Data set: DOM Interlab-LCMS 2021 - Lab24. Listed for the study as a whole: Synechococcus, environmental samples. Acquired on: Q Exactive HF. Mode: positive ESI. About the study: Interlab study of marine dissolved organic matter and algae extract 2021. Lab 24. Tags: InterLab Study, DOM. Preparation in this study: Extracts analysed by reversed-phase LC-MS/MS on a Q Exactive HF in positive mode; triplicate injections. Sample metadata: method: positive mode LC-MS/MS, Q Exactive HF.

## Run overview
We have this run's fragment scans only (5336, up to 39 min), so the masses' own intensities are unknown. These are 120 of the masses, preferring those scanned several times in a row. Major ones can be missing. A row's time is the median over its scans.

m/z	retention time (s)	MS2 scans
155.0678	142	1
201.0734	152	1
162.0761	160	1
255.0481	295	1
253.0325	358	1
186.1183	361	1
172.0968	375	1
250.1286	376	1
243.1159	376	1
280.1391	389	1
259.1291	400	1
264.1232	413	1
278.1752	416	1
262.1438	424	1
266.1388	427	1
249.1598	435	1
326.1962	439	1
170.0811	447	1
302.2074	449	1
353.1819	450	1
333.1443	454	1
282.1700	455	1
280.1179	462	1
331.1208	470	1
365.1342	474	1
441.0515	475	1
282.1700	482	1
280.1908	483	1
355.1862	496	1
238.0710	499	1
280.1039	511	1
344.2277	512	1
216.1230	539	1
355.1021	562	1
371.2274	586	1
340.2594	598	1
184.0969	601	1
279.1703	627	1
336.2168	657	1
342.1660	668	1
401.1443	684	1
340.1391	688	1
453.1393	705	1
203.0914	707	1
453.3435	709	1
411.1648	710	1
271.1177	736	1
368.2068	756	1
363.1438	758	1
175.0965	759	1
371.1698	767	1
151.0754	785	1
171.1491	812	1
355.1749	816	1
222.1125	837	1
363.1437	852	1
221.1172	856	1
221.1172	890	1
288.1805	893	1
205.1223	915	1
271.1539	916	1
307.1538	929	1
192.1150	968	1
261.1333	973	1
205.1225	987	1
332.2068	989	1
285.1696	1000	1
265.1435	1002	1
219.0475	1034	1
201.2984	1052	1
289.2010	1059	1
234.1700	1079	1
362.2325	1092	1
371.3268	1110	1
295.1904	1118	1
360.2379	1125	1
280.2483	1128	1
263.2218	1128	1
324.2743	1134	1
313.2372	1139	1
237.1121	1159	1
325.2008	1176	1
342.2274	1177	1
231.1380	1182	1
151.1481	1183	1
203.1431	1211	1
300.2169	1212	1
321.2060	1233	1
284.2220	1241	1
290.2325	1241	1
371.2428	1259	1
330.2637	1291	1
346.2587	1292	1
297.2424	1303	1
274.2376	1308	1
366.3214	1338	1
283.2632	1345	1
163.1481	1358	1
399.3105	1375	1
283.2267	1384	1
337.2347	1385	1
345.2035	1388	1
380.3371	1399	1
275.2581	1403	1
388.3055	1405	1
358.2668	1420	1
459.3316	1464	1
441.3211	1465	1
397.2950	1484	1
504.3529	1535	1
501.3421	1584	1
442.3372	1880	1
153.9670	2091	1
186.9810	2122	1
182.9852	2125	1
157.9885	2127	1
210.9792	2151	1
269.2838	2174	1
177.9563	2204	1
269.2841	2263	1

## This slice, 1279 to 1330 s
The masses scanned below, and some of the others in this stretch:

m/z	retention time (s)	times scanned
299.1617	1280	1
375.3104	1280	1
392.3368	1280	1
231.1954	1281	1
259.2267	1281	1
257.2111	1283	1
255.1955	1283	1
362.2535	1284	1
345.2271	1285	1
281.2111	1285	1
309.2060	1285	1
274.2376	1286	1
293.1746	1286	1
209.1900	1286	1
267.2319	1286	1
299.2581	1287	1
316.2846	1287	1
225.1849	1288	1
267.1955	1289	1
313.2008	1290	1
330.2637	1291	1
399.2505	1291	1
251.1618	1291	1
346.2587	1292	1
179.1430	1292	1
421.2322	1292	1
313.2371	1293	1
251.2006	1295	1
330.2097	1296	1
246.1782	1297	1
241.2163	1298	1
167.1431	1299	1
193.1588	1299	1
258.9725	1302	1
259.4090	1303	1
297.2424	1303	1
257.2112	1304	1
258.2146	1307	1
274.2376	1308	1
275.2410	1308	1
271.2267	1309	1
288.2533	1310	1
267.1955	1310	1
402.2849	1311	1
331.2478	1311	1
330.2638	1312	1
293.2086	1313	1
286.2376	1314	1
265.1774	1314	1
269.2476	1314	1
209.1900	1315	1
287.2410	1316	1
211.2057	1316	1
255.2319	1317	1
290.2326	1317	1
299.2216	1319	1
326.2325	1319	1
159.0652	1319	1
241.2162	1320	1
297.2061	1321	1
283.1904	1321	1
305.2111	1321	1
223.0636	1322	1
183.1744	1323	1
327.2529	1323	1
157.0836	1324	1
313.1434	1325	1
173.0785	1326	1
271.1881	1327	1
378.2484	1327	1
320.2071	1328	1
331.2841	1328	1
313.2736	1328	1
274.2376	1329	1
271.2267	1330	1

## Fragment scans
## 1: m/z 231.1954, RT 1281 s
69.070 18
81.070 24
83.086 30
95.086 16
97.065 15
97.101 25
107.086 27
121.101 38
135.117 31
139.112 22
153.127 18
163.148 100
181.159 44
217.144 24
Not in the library, but it fragments like 12-Hydroxy lauric acid (O=C(O)CCCCCCCCCCCO) offset by +14.0157 = +CH2. 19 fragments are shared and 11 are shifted. That gives C13H26O3 ([M+H]+). Most simply one more CH2 (methylated form or homolog), position undetermined. Treat the relationship as a lead only.
Peak assignments:
  69.070 = C5H9+
  81.070 = C6H9+
  83.086 = C6H11+
  95.086 = C7H11+
  97.065 = C6H9O+
  97.101 = C7H13+
  107.086 = C8H11+
  121.101 = C9H13+
  135.117 = C10H15+
  153.127 = C10H17O+
  163.148 = C12H19+
  181.159 = C12H21O+

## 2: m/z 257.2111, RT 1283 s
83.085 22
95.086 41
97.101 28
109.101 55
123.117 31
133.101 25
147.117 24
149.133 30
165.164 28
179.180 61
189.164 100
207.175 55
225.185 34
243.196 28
Composition C15H29O3+; not identified further. Confidence 1.00.
Peak assignments:
  83.085 = C6H11+
  95.086 = C7H11+
  97.101 = C7H13+
  109.101 = C8H13+
  123.117 = C9H15+
  133.101 = C10H13+
  165.164 = C12H21+
  179.180 = C13H23+
  189.164 = C14H21+
  207.175 = C14H23O+
  225.185 = C14H25O2+
  243.196 = C14H27O3+

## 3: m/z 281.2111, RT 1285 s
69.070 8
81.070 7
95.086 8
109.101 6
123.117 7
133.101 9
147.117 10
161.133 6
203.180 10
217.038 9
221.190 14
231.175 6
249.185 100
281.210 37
Composition C17H29O3+; not identified further. Confidence 1.00.
Peak assignments:
  69.070 = C5H9+
  81.070 = C6H9+
  95.086 = C7H11+
  109.101 = C8H13+
  123.117 = C9H15+
  133.101 = C10H13+
  147.117 = C11H15+
  161.133 = C12H17+
  203.180 = C15H23+
  221.190 = C15H25O+
  231.175 = C16H23O+
  249.185 = C16H25O2+
  281.210 = precursor

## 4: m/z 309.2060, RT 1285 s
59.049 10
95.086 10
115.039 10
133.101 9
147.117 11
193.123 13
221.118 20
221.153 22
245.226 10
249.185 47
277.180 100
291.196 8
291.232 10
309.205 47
Composition C18H29O4+; not identified further. Confidence 0.99.
Peak assignments:
  59.049 = C3H7O+
  95.086 = C7H11+
  115.039 = C5H7O3+
  133.101 = C10H13+
  147.117 = C11H15+
  193.123 = C12H17O2+
  221.118 = C13H17O3+
  221.153 = C14H21O2+
  249.185 = C16H25O2+
  277.180 = C17H25O3+
  291.196 = C18H27O3+
  309.205 = precursor

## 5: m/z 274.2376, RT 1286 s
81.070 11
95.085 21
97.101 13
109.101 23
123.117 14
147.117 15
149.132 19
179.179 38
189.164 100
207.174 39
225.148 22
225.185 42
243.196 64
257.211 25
Composition C15H32NO3+; not identified further. Confidence 1.00.
Peak assignments:
  81.070 = C6H9+
  95.085 = C7H11+
  97.101 = C7H13+
  109.101 = C8H13+
  123.117 = C9H15+
  147.117 = C11H15+
  149.132 = C11H17+
  179.179 = C13H23+
  189.164 = C14H21+
  207.174 = C14H23O+
  225.185 = C14H25O2+
  243.196 = C14H27O3+
  257.211 = C15H29O3+

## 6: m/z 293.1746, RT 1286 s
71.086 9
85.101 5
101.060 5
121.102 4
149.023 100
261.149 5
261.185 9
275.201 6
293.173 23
C17H25O4+; most likely C17H24O4 as [M+H]+. No structure assigned. Confidence 0.95.
Peak assignments:
  71.086 = C5H11+
  85.101 = C6H13+
  101.060 = C5H9O2+
  121.102 = C9H13+
  149.023 = C8H5O3+
  261.149 = C16H21O3+
  293.173 = precursor

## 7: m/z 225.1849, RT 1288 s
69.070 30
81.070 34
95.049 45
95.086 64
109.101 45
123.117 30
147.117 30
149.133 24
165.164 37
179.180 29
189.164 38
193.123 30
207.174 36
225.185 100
Composition C14H25O2+; not identified further. Confidence 1.00.
Peak assignments:
  69.070 = C5H9+
  81.070 = C6H9+
  95.049 = C6H7O+
  95.086 = C7H11+
  109.101 = C8H13+
  123.117 = C9H15+
  147.117 = C11H15+
  149.133 = C11H17+
  165.164 = C12H21+
  179.180 = C13H23+
  189.164 = C14H21+
  207.174 = C14H23O+
  225.185 = precursor

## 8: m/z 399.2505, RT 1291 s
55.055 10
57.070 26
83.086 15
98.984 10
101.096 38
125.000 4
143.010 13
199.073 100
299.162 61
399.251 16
C18H39O7P, seen as [M+H]+; assigned to Tri(butoxyethyl)phosphate, CCCCOCCOP(=O)(OCCOCCCC)OCCOCCCC. Confidence 0.97. Class: Organic phosphoric acids and derivatives.
Chance of each structure for C18H39O7P [M+H]+:
  Tri(butoxyethyl)phosphate, CCCCOCCOP(=O)(OCCOCCCC)OCCOCCCC (0.97)
  none of these (0.03)
Peak assignments:
  55.055 = C4H7+
  57.070 = C4H9+ (piece *CCCC)
  83.086 = C6H11+
  98.984 = H4O4P+
  101.096 = C6H13O+ (piece *CCOCCCC)
  125.000 = C2H6O4P+
  143.010 = C2H8O5P+
  199.073 = C6H16O5P+
  299.162 = C12H28O6P+ (piece *OP(=O)(OCCOCCCC)OCCOCCCC)
  399.251 = precursor

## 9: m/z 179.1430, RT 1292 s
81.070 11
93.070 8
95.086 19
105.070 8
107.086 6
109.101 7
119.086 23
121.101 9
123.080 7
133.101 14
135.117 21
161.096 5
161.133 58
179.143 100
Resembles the [M+H-2H2O]+ spectrum of 10-Hydroxydecanoic acid (O=C(O)CCCCCCCCCO, m/z 153.1274); the precursor differs by +C2H2. 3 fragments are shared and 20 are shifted. That gives C12H19O+. Suggests C2H2 more (two carbons and a double bond). The scaffold is a hypothesis.
Peak assignments:
  81.070 = C6H9+
  93.070 = C7H9+
  95.086 = C7H11+
  105.070 = C8H9+
  107.086 = C8H11+
  109.101 = C8H13+
  119.086 = C9H11+
  121.101 = C9H13+
  123.080 = C8H11O+
  133.101 = C10H13+
  135.117 = C10H15+
  161.133 = C12H17+
  179.143 = precursor

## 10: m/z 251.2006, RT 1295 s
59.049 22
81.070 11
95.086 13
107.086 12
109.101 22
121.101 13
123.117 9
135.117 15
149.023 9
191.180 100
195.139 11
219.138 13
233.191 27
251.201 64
C16H27O2+; most likely C16H26O2 as [M+H]+. No structure assigned. Confidence 0.99.
Peak assignments:
  59.049 = C3H7O+
  81.070 = C6H9+
  95.086 = C7H11+
  107.086 = C8H11+
  109.101 = C8H13+
  121.101 = C9H13+
  123.117 = C9H15+
  135.117 = C10H15+
  191.180 = C14H23+
  195.139 = C12H19O2+
  233.191 = C16H25O+
  251.201 = precursor

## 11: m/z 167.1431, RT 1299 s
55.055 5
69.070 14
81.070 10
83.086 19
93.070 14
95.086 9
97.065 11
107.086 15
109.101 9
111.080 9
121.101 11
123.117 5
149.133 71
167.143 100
Level 3: related to the [M+H-2H2O]+ ion of 12-Hydroxy lauric acid, O=C(O)CCCCCCCCCCCO, with -CH2 (-14.0157 Da). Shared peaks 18, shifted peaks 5. Ion formula C11H19O+.
Peak assignments:
  55.055 = C4H7+
  69.070 = C5H9+
  81.070 = C6H9+
  83.086 = C6H11+
  93.070 = C7H9+
  95.086 = C7H11+
  97.065 = C6H9O+
  107.086 = C8H11+
  109.101 = C8H13+
  111.080 = C7H11O+
  121.101 = C9H13+
  123.117 = C9H15+
  149.133 = C11H17+
  167.143 = precursor

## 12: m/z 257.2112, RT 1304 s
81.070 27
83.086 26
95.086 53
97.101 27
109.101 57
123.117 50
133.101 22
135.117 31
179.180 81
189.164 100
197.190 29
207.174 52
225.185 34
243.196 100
C15H29O3+; most likely C15H28O3 as [M+H]+. No structure assigned. Confidence 0.98.
Peak assignments:
  81.070 = C6H9+
  83.086 = C6H11+
  95.086 = C7H11+
  97.101 = C7H13+
  109.101 = C8H13+
  123.117 = C9H15+
  133.101 = C10H13+
  135.117 = C10H15+
  179.180 = C13H23+
  189.164 = C14H21+
  197.190 = C13H25O+
  207.174 = C14H23O+
  225.185 = C14H25O2+
  243.196 = C14H27O3+

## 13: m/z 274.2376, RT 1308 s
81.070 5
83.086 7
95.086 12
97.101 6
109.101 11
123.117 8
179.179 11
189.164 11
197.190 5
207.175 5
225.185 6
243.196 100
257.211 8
C15H32NO3+; most likely C15H28O3 as [M+NH4]+. No structure assigned. Confidence 0.99. Class: Fatty Acyls.
Peak assignments:
  81.070 = C6H9+
  83.086 = C6H11+
  95.086 = C7H11+
  97.101 = C7H13+
  109.101 = C8H13+
  123.117 = C9H15+
  179.179 = C13H23+
  189.164 = C14H21+
  197.190 = C13H25O+
  207.175 = C14H23O+
  225.185 = C14H25O2+
  243.196 = C14H27O3+
  257.211 = C15H29O3+

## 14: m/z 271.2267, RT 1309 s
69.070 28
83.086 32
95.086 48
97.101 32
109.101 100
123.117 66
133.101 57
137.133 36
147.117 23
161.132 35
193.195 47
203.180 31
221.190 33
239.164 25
Composition C16H31O3+; not identified further. Confidence 1.00.
Peak assignments:
  69.070 = C5H9+
  83.086 = C6H11+
  95.086 = C7H11+
  97.101 = C7H13+
  109.101 = C8H13+
  123.117 = C9H15+
  133.101 = C10H13+
  137.133 = C10H17+
  147.117 = C11H15+
  193.195 = C14H25+
  203.180 = C15H23+
  221.190 = C15H25O+

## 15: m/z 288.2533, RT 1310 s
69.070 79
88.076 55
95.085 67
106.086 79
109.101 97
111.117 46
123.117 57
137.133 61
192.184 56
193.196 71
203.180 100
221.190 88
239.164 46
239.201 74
Composition C16H34NO3+; not identified further. Confidence 1.00.
Peak assignments:
  69.070 = C5H9+
  95.085 = C7H11+
  109.101 = C8H13+
  111.117 = C8H15+
  123.117 = C9H15+
  137.133 = C10H17+
  193.196 = C14H25+
  203.180 = C15H23+
  221.190 = C15H25O+
  239.201 = C15H27O2+

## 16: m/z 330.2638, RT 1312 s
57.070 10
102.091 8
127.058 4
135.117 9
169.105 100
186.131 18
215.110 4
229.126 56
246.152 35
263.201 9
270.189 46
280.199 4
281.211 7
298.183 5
Ion formula probably C18H36NO4+. Much of the strong signal is not assigned to this ion.

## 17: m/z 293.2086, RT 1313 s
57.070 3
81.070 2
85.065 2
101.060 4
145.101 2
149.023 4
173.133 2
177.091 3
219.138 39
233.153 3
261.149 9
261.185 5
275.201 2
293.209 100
Composition C16H30NaO3+; not identified further. Another ion of the same compound would help confirm this.

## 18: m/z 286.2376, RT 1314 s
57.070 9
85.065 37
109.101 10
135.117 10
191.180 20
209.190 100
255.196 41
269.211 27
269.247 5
Composition C16H32NO3+; not identified further. Confidence 1.00.
Peak assignments:
  57.070 = C4H9+
  85.065 = C5H9O+
  109.101 = C8H13+
  135.117 = C10H15+
  191.180 = C14H23+
  209.190 = C14H25O+
  255.196 = C15H27O3+
  269.211 = C16H29O3+

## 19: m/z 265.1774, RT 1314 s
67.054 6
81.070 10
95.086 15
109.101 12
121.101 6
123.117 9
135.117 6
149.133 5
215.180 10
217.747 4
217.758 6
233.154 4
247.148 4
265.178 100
Ion formula probably C14H26NaO3+. Confidence 0.59.
Peak assignments:
  67.054 = C5H7+
  81.070 = C6H9+
  95.086 = C7H11+
  109.101 = C8H13+
  121.101 = C9H13+
  123.117 = C9H15+
  135.117 = C10H15+
  149.133 = C11H17+
  265.178 = precursor

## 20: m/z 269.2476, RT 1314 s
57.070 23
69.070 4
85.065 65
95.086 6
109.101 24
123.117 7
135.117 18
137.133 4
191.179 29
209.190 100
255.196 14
Composition C17H33O2+; not identified further. Confidence 0.99.
Peak assignments:
  57.070 = C4H9+
  69.070 = C5H9+
  85.065 = C5H9O+
  95.086 = C7H11+
  109.101 = C8H13+
  123.117 = C9H15+
  135.117 = C10H15+
  137.133 = C10H17+
  191.179 = C14H23+
  209.190 = C14H25O+

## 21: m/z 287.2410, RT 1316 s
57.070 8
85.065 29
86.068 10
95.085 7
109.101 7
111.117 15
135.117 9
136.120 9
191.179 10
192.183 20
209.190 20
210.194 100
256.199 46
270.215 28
Composition C16H32NO3+; not identified further. What was isolated is the M+1 isotope of that ion.

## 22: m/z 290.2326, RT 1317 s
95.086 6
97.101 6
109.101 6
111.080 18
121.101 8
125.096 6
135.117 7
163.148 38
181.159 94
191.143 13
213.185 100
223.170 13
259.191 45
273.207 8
C15H32NO4+; most likely C15H28O4 as [M+NH4]+. No structure assigned. Confidence 0.98. Class: Fatty Acyls.
Chance of each structure for C15H28O4 [M+NH4]+:
  dimethyl 2-methyldodecanedioate, COC(=O)CCCCCCCCCC(C)C(=O)OC (0.06)
  dimethyl 2,4,6,8-tetramethylnonanedioate, COC(=O)C(C)CC(C)CC(C)CC(C)C(=O)OC (0.05)
  none of these (0.89)
Peak assignments:
  95.086 = C7H11+
  97.101 = C7H13+
  109.101 = C8H13+
  111.080 = C7H11O+
  121.101 = C9H13+
  125.096 = C8H13O+
  135.117 = C10H15+
  163.148 = C12H19+
  181.159 = C12H21O+
  191.143 = C13H19O+
  213.185 = C13H25O2+
  223.170 = C14H23O2+
  259.191 = C14H27O4+
  273.207 = C15H29O4+

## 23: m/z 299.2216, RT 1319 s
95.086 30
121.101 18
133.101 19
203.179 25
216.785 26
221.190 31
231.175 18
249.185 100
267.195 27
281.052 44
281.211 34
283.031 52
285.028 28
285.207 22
C17H31O4+; most likely C17H30O4 as [M+H]+. No structure assigned. Confidence 0.86.
Peak assignments:
  95.086 = C7H11+
  121.101 = C9H13+
  133.101 = C10H13+
  203.179 = C15H23+
  221.190 = C15H25O+
  231.175 = C16H23O+
  249.185 = C16H25O2+
  267.195 = C16H27O3+
  281.211 = C17H29O3+
  285.207 = C16H29O4+

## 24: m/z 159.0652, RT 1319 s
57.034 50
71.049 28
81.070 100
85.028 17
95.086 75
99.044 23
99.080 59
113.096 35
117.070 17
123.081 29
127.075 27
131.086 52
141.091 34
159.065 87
C7H11O4+; most likely C7H10O4 as [M+H]+. No structure assigned.

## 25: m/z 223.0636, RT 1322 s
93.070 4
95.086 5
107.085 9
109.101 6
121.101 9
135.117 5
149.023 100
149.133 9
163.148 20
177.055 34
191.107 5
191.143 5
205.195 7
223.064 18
Low-mass fragments fit 107.085 C8H11+. Formula: undetermined. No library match.

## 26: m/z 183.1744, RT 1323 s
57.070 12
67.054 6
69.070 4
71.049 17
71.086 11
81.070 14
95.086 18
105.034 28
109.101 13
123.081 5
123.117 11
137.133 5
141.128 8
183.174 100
C12H23O+; most likely C12H22O as [M+H]+. No structure assigned. Confidence 0.99.
Peak assignments:
  57.070 = C4H9+
  67.054 = C5H7+
  69.070 = C5H9+
  71.049 = C4H7O+
  71.086 = C5H11+
  81.070 = C6H9+
  95.086 = C7H11+
  109.101 = C8H13+
  123.117 = C9H15+
  137.133 = C10H17+
  141.128 = C9H17O+
  183.174 = precursor

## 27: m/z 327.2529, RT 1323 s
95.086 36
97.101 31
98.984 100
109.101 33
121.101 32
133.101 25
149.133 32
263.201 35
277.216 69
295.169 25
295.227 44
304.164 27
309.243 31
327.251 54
Ion formula probably C19H35O4+. Confidence 0.88. Class: Fatty Acyls.
Peak assignments:
  95.086 = C7H11+
  97.101 = C7H13+
  109.101 = C8H13+
  121.101 = C9H13+
  133.101 = C10H13+
  149.133 = C11H17+
  263.201 = C17H27O2+
  277.216 = C18H29O2+
  295.227 = C18H31O3+
  309.243 = C19H33O3+
  327.251 = precursor

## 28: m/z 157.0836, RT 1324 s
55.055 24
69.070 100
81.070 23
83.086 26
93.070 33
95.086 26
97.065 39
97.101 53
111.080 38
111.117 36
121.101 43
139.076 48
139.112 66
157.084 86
C6H14NaO3+; most likely C6H14O3 as [M+Na]+. No structure assigned.

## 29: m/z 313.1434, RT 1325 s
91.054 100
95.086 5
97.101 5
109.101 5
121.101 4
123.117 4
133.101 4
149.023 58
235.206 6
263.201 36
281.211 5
Tentatively Benzyl butyl phthalate, CCCCOC(=O)c1ccccc1C(=O)OCc1ccccc1 or a related isomer (C19H20O4, [M+H]+). Confidence 0.64.
Chance of each structure for C19H20O4 [M+H]+:
  Benzyl butyl phthalate, CCCCOC(=O)c1ccccc1C(=O)OCc1ccccc1 (0.12)
  none of these (0.88)
Peak assignments:
  91.054 = C7H7+
  95.086 = C7H11+
  97.101 = C7H13+
  109.101 = C8H13+
  121.101 = C9H13+
  123.117 = C9H15+
  133.101 = C10H13+
  149.023 = C8H5O3+

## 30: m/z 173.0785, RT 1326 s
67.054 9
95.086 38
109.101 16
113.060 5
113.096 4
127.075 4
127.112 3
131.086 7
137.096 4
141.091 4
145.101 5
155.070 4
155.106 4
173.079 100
Ion formula probably C6H14NaO4+. Another ion of the same compound would help confirm this.

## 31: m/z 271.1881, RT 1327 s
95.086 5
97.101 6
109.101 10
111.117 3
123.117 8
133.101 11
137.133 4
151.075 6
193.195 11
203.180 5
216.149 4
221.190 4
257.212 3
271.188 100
Formula: undetermined. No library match.

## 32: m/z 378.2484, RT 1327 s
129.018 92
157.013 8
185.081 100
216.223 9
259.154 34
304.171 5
[M+NH4]+ of C18H32O7, probably Tributyl citrate, CCCCOC(=O)CC(O)(CC(=O)OCCCC)C(=O)OCCCC. Confidence 0.77.
Chance of each structure for C18H32O7 [M+NH4]+:
  Tributyl citrate, CCCCOC(=O)CC(O)(CC(=O)OCCCC)C(=O)OCCCC (0.77)
  tris(2-methylpropyl) 2-hydroxypropane-1,2,3-tricarboxylate, CC(C)COC(=O)CC(O)(CC(=O)OCC(C)C)C(=O)OCC(C)C (0.04)
  none of these (0.19)
Peak assignments:
  129.018 = C5H5O4+
  157.013 = C6H5O5+
  185.081 = C9H13O4+
  259.154 = C13H23O5+

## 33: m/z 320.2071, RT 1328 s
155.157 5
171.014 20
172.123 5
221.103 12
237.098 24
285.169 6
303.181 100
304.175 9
Losses from the precursor: NH3 to 303.181. Ranked ion formulas (unconfirmed): C15H30NO6+, score 0.80. Assuming C15H30NO6+: peaks explained: 304.175 C14H26NO6+, 303.181 C15H27O6+, 285.169 C15H25O5+, 221.103 C9H17O6+. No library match.

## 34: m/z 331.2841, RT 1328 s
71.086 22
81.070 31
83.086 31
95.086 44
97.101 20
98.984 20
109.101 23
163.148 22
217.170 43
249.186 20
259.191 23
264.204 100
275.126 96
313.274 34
C19H39O4+; most likely C19H38O4 as [M+H]+. No structure assigned. Confidence 0.97.
Peak assignments:
  71.086 = C5H11+
  81.070 = C6H9+
  83.086 = C6H11+
  95.086 = C7H11+
  97.101 = C7H13+
  109.101 = C8H13+
  163.148 = C12H19+
  259.191 = C14H27O4+
  313.274 = C19H37O3+

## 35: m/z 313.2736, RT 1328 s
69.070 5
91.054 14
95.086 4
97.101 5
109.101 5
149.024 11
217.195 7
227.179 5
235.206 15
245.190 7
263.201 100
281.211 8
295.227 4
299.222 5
Composition C19H37O3+; not identified further. Another ion of the same compound would help confirm this. Much of the strong signal is not assigned to this ion.

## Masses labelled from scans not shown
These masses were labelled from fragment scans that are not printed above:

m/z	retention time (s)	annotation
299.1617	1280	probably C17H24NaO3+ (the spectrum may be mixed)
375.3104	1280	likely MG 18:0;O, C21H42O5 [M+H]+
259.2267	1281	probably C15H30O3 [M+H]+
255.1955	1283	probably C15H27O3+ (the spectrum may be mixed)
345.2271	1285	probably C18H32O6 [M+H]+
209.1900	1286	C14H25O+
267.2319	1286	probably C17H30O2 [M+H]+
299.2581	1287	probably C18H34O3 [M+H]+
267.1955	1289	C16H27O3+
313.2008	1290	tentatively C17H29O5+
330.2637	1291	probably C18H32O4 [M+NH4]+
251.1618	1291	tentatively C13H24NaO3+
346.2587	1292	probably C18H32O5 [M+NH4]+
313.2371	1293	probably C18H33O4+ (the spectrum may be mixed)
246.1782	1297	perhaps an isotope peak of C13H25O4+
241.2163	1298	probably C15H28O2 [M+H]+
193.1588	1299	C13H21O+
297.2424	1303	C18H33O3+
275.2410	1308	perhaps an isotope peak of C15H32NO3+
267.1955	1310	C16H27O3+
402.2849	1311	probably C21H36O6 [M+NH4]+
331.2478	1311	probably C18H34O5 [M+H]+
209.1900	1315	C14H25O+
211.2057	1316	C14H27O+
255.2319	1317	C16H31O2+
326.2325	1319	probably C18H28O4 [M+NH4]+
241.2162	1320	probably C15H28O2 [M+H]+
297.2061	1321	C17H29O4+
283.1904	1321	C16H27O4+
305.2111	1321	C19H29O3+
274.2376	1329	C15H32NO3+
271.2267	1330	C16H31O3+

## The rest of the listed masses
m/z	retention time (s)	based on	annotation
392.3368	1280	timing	probably [M+NH4]+ of the molecule that gives 375.3104 (likely MG 18:0;O)
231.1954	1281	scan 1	probably C13H26O3 [M+H]+
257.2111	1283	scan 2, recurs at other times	C15H29O3+ (perhaps background, or a peak's tail)
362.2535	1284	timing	probably [M+NH4]+ of the molecule that gives 345.2271 (C18H32O6)
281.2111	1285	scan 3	C17H29O3+
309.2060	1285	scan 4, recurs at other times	C18H29O4+ (perhaps background, or a peak's tail)
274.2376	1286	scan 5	C15H32NO3+
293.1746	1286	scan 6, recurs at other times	probably C17H24O4 [M+H]+ (perhaps background, or a peak's tail)
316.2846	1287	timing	probably [M+NH4]+ of the molecule that gives 299.2581 (C18H34O3)
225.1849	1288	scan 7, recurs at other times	C14H25O2+ (perhaps background, or a peak's tail)
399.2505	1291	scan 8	Tri(butoxyethyl)phosphate, C18H39O7P [M+H]+, usually a lab contaminant
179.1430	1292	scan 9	C12H19O+
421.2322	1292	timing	probably [M+Na]+ of the molecule that gives 399.2505 (Tri(butoxyethyl)phosphate), usually a lab contaminant
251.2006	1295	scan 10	probably C16H26O2 [M+H]+
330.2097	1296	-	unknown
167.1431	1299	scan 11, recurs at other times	C11H19O+ (perhaps background, or a peak's tail)
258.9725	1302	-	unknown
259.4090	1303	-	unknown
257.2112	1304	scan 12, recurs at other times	probably C15H28O3 [M+H]+ (perhaps background, or a peak's tail)
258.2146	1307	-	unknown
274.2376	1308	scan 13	probably C15H28O3 [M+NH4]+
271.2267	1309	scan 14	C16H31O3+
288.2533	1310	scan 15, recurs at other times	C16H34NO3+ (perhaps background, or a peak's tail)
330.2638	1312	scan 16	tentatively C18H36NO4+ (the spectrum may be mixed)
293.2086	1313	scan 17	probably C16H30NaO3+
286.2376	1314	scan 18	C16H32NO3+
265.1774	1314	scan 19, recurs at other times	tentatively C14H26NaO3+ (perhaps background, or a peak's tail)
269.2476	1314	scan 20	C17H33O2+
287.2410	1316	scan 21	perhaps an isotope peak of C16H32NO3+
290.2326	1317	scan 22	probably C15H28O4 [M+NH4]+
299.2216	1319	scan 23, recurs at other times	probably C17H30O4 [M+H]+ (perhaps background, or a peak's tail)
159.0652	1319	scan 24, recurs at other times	probably C7H10O4 [M+H]+ (perhaps background, or a peak's tail)
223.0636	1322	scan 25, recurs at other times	unknown (perhaps background, or a peak's tail)
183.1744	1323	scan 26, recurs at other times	probably C12H22O [M+H]+ (perhaps background, or a peak's tail)
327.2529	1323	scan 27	tentatively C19H35O4+
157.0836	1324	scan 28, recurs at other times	probably C6H14O3 [M+Na]+ (perhaps background, or a peak's tail)
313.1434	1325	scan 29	tentatively Benzyl butyl phthalate or an isomer, C19H20O4 [M+H]+, usually a lab contaminant
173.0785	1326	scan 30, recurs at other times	tentatively C6H14NaO4+ (perhaps background, or a peak's tail)
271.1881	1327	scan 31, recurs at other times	unknown (perhaps background, or a peak's tail)
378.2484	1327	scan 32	likely Tributyl citrate, C18H32O7 [M+NH4]+, usually a lab contaminant
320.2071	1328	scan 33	unknown
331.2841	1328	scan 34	probably C19H38O4 [M+H]+
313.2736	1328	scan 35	probably C19H37O3+ (the spectrum may be mixed)

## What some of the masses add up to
- At 1280 s, 2 masses probably come from one molecule, likely MG 18:0;O (C21H42O5): 375.3104 [M+H]+ and 392.3368 [M+NH4]+.
- At 1285 s, 2 masses probably come from one molecule, C18H32O6: 345.2271 [M+H]+ and 362.2535 [M+NH4]+.
- At 1287 s, 2 masses probably come from one molecule, C18H34O3: 299.2581 [M+H]+ and 316.2846 [M+NH4]+.
- At 1291 s, 2 masses probably come from one molecule, Tri(butoxyethyl)phosphate (C18H39O7P), usually a lab contaminant: 399.2505 [M+H]+ and 421.2322 [M+Na]+.